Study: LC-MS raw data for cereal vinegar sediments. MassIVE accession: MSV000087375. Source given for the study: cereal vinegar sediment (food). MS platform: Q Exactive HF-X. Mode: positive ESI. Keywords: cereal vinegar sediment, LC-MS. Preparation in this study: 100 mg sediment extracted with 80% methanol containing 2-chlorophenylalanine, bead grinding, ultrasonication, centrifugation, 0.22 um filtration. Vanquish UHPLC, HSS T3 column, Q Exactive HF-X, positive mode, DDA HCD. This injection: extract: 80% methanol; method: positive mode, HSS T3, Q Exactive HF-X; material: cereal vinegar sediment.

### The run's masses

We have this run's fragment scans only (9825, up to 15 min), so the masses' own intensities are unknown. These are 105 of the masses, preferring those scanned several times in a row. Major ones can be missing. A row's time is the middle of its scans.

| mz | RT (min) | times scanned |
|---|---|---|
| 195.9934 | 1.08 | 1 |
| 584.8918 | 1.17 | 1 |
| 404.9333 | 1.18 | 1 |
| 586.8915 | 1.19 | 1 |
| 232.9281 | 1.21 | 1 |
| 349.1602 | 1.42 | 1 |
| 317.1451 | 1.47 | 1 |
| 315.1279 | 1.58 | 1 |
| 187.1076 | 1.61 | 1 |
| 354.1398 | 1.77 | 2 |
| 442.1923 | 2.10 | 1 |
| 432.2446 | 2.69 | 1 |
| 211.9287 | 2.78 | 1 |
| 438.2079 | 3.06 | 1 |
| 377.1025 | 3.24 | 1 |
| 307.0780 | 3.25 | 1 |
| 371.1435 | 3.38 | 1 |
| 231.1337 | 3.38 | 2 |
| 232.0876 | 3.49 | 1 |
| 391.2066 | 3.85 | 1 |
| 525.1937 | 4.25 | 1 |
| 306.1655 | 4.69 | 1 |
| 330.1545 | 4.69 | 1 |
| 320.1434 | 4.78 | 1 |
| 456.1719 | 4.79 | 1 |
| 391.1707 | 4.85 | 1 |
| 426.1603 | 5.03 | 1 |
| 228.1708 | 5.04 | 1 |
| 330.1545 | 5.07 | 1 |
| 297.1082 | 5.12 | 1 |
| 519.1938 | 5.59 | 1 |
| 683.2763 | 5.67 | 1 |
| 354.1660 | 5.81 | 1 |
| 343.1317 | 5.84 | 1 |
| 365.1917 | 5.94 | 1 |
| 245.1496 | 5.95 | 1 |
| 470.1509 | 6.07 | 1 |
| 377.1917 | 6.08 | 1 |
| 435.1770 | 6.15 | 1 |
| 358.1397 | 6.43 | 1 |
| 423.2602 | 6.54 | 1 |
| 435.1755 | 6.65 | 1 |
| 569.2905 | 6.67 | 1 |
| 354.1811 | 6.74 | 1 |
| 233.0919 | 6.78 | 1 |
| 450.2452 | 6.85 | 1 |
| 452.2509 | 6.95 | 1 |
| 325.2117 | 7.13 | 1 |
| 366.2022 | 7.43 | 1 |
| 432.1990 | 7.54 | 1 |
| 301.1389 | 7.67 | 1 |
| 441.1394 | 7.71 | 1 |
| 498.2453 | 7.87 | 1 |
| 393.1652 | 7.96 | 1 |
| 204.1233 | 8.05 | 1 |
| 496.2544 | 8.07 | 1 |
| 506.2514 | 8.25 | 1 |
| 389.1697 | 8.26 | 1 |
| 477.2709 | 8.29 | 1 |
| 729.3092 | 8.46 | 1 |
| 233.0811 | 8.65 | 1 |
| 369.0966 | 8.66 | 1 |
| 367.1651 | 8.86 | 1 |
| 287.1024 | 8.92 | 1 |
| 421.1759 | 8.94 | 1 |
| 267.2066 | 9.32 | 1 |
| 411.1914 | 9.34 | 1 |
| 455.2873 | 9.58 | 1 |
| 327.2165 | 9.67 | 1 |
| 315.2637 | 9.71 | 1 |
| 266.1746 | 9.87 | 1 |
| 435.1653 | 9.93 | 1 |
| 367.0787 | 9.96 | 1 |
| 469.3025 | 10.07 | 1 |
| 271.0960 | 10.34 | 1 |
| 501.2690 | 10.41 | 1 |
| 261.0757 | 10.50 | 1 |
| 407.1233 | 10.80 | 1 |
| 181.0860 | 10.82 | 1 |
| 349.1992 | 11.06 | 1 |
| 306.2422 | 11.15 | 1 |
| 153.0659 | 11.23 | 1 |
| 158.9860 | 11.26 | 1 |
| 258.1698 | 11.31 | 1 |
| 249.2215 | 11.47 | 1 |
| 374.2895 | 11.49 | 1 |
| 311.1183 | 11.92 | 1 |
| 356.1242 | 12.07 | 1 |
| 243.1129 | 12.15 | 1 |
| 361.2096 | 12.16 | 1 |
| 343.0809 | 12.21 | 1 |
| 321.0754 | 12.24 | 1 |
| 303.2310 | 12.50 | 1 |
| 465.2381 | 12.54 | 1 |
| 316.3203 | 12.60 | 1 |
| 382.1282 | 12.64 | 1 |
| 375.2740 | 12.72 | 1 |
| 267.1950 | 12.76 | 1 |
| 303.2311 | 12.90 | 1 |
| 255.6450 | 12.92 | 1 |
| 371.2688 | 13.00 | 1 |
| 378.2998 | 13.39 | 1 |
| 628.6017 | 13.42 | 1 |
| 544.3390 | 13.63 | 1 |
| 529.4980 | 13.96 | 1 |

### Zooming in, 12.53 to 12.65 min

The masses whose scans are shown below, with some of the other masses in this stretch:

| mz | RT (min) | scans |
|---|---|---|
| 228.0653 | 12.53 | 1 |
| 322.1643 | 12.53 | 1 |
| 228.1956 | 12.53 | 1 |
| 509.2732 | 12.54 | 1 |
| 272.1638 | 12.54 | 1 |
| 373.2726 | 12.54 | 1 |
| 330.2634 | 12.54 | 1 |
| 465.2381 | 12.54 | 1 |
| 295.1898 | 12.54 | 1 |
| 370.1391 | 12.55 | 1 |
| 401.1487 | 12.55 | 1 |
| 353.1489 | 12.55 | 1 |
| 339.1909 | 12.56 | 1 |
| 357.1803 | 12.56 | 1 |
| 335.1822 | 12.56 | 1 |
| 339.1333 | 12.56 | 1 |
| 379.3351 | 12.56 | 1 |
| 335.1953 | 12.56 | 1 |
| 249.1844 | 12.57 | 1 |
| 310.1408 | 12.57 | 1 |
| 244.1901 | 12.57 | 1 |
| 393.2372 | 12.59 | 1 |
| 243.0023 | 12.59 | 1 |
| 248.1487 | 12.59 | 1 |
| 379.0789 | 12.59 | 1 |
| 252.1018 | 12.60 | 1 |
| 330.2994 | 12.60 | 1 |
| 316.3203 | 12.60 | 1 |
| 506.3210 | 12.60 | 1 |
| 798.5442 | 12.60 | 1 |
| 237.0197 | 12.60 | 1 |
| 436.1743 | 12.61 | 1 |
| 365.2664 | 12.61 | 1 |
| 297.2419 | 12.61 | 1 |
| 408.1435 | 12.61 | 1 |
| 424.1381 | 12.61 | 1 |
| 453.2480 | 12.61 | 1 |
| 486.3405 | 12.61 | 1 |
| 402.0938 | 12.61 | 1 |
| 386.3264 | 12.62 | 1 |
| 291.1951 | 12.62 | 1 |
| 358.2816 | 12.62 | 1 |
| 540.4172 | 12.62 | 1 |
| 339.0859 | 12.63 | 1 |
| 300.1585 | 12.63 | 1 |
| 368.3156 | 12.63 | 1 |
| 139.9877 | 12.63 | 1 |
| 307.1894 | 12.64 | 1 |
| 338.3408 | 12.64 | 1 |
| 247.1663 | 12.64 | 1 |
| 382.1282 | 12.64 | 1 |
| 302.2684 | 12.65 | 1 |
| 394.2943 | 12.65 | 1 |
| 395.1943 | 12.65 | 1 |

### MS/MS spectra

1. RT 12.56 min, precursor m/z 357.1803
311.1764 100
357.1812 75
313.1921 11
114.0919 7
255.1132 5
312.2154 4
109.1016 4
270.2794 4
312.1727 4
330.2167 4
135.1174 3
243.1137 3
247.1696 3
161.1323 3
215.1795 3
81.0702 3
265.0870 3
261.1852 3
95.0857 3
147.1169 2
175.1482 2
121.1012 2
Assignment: Tentative composition C20H25N2O4+.
Assigned peaks:
114.0919 C6H12NO+
255.1132 C15H15N2O2+
311.1764 C19H23N2O2+
313.1921 C19H25N2O2+
357.1812 C20H25N2O4+ precursor

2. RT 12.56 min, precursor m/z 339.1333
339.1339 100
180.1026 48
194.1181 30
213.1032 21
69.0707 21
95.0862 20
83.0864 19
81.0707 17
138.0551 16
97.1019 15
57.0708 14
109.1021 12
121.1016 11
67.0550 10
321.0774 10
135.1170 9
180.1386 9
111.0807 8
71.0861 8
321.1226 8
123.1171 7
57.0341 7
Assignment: Tentative formulas, best first: C19H19N2O4+, score 0.87. Top candidate: [M+H]+ of C19H18N2O4. Assuming C19H19N2O4+: fragments: 213.1032 C13H13N2O+, 180.1026 C10H14NO2+, 138.0551 C7H8NO2+, 121.1016 C9H13+, 111.0807 C7H11O+, 109.1021 C8H13+, 97.1019 C7H13+, 95.0862 C7H11+, 83.0864 C6H11+, 81.0707 C6H9+, 71.0861 C5H11+, 69.0707 C5H9+, 67.0550 C5H7+, 57.0708 C4H9+, 57.0341 C3H5O+.

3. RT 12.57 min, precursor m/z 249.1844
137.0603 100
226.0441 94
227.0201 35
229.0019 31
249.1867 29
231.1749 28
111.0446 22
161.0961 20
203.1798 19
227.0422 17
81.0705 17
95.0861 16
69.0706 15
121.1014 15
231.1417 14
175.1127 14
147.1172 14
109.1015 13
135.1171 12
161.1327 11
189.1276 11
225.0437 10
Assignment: The ion is C16H25O2+.
Assigned peaks:
69.0706 C5H9+
81.0705 C6H9+
95.0861 C7H11+
109.1015 C8H13+
111.0446 C6H7O2+
121.1014 C9H13+
135.1171 C10H15+
137.0603 C8H9O2+
147.1172 C11H15+
161.0961 C11H13O+
161.1327 C12H17+
175.1127 C12H15O+
189.1276 C13H17O+
203.1798 C15H23+
231.1749 C16H23O+
249.1867 C16H25O2+ precursor

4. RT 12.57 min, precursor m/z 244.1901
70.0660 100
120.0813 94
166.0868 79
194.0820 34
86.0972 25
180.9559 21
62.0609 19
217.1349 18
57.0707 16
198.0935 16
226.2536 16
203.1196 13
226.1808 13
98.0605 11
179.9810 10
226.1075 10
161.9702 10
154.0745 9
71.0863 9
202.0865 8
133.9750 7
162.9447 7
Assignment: C13H26NO3+; most likely C13H25NO3 as [M+H]+. No structure assigned.
Assigned peaks:
57.0707 C4H9+
62.0609 C2H8NO+
70.0660 C4H8N+
71.0863 C5H11+
86.0972 C5H12N+
98.0605 C5H8NO+
120.0813 C8H10N+
226.1808 C13H24NO2+

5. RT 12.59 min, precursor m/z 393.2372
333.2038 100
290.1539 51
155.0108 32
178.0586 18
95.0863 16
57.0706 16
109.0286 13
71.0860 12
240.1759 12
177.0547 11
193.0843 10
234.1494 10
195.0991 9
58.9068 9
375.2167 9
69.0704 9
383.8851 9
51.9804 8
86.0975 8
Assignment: Fragments with one fitting formula: 109.0286 C6H5O2+, 95.0863 C7H11+, 71.0860 C5H11+, 69.0704 C5H9+, 57.0706 C4H9+.

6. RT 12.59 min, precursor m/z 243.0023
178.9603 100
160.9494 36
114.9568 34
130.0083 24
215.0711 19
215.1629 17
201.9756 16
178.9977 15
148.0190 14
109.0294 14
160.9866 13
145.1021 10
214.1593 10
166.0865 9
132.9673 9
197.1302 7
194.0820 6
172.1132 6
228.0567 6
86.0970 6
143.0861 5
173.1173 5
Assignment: Unassigned.

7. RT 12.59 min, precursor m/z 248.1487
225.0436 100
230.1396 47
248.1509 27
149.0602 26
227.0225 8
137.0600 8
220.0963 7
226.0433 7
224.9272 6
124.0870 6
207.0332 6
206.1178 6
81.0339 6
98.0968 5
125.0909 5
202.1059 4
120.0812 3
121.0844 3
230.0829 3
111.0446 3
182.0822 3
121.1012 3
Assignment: Reads as siloxane background ion.

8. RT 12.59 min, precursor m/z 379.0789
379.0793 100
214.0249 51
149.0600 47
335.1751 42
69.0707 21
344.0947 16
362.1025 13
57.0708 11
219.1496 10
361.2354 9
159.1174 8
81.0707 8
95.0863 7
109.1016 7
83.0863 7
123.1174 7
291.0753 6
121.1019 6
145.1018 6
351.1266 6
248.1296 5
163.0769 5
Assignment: Tentative composition C19H16NaO7+.
Assigned peaks:
57.0708 C4H9+
69.0707 C5H9+
81.0707 C6H9+
95.0863 C7H11+
145.1018 C11H13+
149.0600 C9H9O2+
163.0769 C10H11O2+
214.0249 C10H7NaO4+•
379.0793 C19H16NaO7+ precursor

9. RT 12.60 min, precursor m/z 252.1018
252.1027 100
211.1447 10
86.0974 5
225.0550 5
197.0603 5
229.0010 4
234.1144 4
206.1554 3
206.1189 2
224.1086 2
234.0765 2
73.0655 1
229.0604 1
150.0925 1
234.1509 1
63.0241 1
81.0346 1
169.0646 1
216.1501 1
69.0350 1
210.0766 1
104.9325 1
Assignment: Losses from the precursor: CO to 224.1086. Fragments with one fitting formula: 150.0925 C9H12NO+, 86.0974 C5H12N+, 73.0655 C4H9O+.

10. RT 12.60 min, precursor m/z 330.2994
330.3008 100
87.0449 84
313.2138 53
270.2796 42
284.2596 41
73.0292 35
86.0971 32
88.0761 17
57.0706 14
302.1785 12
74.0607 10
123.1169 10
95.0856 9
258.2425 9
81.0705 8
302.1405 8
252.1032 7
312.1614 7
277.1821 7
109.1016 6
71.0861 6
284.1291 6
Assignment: The ion is C19H40NO3+.
Assigned peaks:
57.0706 C4H9+
71.0861 C5H11+
73.0292 C3H5O2+
74.0607 C3H8NO+
81.0705 C6H9+
86.0971 C5H12N+
87.0449 C4H7O2+
88.0761 C4H10NO+
95.0856 C7H11+
109.1016 C8H13+
123.1169 C9H15+
270.2796 C17H36NO+
284.2596 C17H34NO2+
330.3008 C19H40NO3+ precursor

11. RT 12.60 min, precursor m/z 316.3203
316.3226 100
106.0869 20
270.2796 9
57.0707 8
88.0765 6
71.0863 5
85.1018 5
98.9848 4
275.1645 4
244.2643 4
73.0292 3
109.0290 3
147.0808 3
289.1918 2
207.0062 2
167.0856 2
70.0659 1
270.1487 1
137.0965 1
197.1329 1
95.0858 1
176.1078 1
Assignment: Tentative composition C19H42NO2+.
Assigned peaks:
57.0707 C4H9+
70.0659 C4H8N+
71.0863 C5H11+
73.0292 C3H5O2+
85.1018 C6H13+
88.0765 C4H10NO+
95.0858 C7H11+
106.0869 C4H12NO2+
244.2643 C15H34NO+
270.2796 C17H36NO+
316.3226 C19H42NO2+ precursor
Possible structures (probability):
0.15 2-[2-hydroxyethyl(pentadecyl)amino]ethanol, CCCCCCCCCCCCCCCN(CCO)CCO as [M+H]+
0.13 FA 19:0, CCCCCCCCCCCCCCCCCCC(=O)O as [M+NH4]+
0.11 Methyl stearate, CCCCCCCCCCCCCCCCCC(=O)OC as [M+NH4]+
0.61 not listed

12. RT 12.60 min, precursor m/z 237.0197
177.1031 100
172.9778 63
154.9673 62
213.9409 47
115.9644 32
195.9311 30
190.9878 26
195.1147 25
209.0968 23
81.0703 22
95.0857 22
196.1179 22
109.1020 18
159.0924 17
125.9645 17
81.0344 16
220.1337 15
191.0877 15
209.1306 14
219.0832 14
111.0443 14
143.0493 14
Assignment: Fragments with one fitting formula: 81.0344 C5H5O+.

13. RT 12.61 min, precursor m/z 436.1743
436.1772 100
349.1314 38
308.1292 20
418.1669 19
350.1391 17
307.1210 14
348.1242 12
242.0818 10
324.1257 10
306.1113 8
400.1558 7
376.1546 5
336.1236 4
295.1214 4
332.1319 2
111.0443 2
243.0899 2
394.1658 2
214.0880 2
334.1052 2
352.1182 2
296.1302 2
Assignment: Tentative composition C25H26NO6+.
Assigned peaks:
111.0443 C6H7O2+
214.0880 C13H12NO2+
242.0818 C14H12NO3+
295.1214 C18H17NO3+•
296.1302 C18H18NO3+
306.1113 C16H18O6+•
307.1210 C19H17NO3+•
308.1292 C19H18NO3+
324.1257 C19H18NO4+
336.1236 C20H18NO4+
348.1242 C21H18NO4+
349.1314 C21H19NO4+•
350.1391 C21H20NO4+
352.1182 C20H18NO5+
376.1546 C23H22NO4+
394.1658 C23H24NO5+
400.1558 C25H22NO4+
418.1669 C25H24NO5+
436.1772 C25H26NO6+ precursor

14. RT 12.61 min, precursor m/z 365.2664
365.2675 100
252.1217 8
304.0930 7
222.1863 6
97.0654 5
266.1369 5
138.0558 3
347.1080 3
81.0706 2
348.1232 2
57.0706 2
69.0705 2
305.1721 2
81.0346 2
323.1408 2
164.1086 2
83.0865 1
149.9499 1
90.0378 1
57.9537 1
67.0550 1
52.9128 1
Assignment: Tentative composition C20H38NaO4+. This ion alone may not settle the call.

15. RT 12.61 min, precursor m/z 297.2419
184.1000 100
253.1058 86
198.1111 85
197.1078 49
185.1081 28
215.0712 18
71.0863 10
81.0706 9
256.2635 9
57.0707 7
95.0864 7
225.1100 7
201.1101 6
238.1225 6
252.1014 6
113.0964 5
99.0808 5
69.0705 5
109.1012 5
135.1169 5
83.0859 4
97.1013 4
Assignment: Tentative composition C18H33O3+. Some main peaks are unassigned, so the spectrum may be mixed.

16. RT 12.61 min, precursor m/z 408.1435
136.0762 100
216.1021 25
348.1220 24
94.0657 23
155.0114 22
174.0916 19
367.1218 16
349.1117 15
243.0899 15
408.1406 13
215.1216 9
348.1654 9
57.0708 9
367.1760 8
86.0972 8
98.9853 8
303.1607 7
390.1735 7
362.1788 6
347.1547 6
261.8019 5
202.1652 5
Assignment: Fragments with one fitting formula: 136.0762 C8H10NO+, 94.0657 C6H8N+, 86.0972 C5H12N+, 57.0708 C4H9+.

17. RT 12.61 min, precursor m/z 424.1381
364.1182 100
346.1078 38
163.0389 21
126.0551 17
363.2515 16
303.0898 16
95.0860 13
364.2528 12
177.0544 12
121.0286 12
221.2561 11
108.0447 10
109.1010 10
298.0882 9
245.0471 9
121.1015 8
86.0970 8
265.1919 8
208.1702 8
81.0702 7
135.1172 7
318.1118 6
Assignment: Tentative formulas, best first: C15H26N3O9S+, score 0.15. Losses from the precursor: C2H4O2 to 364.1182. Fragments with one fitting formula: 135.1172 C10H15+, 121.1015 C9H13+, 109.1010 C8H13+, 108.0447 C6H6NO+, 95.0860 C7H11+, 86.0970 C5H12N+, 81.0702 C6H9+.

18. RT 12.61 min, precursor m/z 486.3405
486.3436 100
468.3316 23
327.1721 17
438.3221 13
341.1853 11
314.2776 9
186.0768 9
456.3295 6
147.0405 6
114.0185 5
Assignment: Losses from the precursor: H2O to 468.3316. Fragments with one fitting formula: 114.0185 C4H4NO3+.

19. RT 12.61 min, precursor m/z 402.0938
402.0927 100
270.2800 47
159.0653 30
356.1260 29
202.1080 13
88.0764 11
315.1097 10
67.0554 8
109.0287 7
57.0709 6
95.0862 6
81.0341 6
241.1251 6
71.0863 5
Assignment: Fragments with one fitting formula: 109.0287 C6H5O2+, 95.0862 C7H11+, 88.0764 C4H10NO+, 81.0341 C5H5O+, 71.0863 C5H11+.

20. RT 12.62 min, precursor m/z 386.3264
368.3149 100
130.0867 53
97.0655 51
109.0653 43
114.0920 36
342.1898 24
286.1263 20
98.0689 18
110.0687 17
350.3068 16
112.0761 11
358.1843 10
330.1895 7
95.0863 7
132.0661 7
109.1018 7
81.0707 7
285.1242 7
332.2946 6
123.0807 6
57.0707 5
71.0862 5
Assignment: The ion is C22H44NO4+.
Assigned peaks:
57.0707 C4H9+
71.0862 C5H11+
81.0707 C6H9+
95.0863 C7H11+
97.0655 C6H9O+
109.0653 C7H9O+
109.1018 C8H13+
112.0761 C6H10NO+
114.0920 C6H12NO+
123.0807 C8H11O+
130.0867 C6H12NO2+
132.0661 C5H10NO3+
350.3068 C22H40NO2+

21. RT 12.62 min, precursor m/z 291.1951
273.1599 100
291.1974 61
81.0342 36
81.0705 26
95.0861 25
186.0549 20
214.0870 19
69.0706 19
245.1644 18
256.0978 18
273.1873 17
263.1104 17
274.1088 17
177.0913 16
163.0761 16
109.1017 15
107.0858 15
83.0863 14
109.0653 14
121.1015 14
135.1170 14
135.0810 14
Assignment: The ion is C18H27O3+.
Assigned peaks:
69.0706 C5H9+
81.0342 C5H5O+
81.0705 C6H9+
83.0863 C6H11+
95.0861 C7H11+
107.0858 C8H11+
109.0653 C7H9O+
109.1017 C8H13+
121.1015 C9H13+
135.0810 C9H11O+
135.1170 C10H15+
163.0761 C10H11O2+
177.0913 C11H13O2+
273.1873 C18H25O2+
291.1974 C18H27O3+ precursor

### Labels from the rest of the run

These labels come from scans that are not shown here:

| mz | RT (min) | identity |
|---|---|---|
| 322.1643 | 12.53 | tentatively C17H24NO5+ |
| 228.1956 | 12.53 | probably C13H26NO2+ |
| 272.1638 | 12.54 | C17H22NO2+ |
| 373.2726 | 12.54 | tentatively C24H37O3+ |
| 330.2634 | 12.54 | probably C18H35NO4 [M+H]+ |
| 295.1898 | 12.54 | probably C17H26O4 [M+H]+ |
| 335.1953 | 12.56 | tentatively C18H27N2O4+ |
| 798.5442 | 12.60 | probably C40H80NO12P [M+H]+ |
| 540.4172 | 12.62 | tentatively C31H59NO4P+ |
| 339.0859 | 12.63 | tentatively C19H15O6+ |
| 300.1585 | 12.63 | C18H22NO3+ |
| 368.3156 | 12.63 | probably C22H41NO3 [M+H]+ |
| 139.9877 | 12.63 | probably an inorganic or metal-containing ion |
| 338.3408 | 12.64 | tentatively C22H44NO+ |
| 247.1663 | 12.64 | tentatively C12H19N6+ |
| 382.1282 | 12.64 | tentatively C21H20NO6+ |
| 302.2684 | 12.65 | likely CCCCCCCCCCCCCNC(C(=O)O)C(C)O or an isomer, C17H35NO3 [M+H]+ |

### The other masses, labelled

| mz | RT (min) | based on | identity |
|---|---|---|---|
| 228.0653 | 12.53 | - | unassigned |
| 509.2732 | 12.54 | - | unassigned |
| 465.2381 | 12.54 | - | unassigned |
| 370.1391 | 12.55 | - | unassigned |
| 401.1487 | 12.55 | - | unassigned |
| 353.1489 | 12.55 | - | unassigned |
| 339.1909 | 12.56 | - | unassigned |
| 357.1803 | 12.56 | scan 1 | tentatively C20H25N2O4+ |
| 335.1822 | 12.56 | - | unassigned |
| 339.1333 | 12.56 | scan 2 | unassigned |
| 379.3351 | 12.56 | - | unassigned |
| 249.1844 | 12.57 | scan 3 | C16H25O2+ |
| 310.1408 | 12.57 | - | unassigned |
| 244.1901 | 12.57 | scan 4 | probably C13H25NO3 [M+H]+ |
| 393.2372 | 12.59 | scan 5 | unassigned |
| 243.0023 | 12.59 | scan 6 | unassigned |
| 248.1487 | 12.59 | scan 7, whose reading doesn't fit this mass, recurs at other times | unassigned (perhaps background, or a peak's tail) |
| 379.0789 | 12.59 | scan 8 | tentatively C19H16NaO7+ |
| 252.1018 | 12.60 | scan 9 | unassigned |
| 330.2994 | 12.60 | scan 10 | C19H40NO3+ |
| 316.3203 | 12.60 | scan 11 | tentatively C19H42NO2+ |
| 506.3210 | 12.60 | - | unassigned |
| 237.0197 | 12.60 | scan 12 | unassigned |
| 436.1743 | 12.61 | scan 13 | tentatively C25H26NO6+ |
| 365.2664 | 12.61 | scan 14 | tentatively C20H38NaO4+ |
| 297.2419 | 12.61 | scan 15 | tentatively C18H33O3+ (the spectrum may be mixed) |
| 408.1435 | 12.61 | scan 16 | unassigned |
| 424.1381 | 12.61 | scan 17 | unassigned |
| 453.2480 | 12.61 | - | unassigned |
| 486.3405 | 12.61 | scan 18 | unassigned |
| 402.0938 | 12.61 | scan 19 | unassigned |
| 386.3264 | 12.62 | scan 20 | C22H44NO4+ |
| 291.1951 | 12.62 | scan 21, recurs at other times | C18H27O3+ (perhaps background, or a peak's tail) |
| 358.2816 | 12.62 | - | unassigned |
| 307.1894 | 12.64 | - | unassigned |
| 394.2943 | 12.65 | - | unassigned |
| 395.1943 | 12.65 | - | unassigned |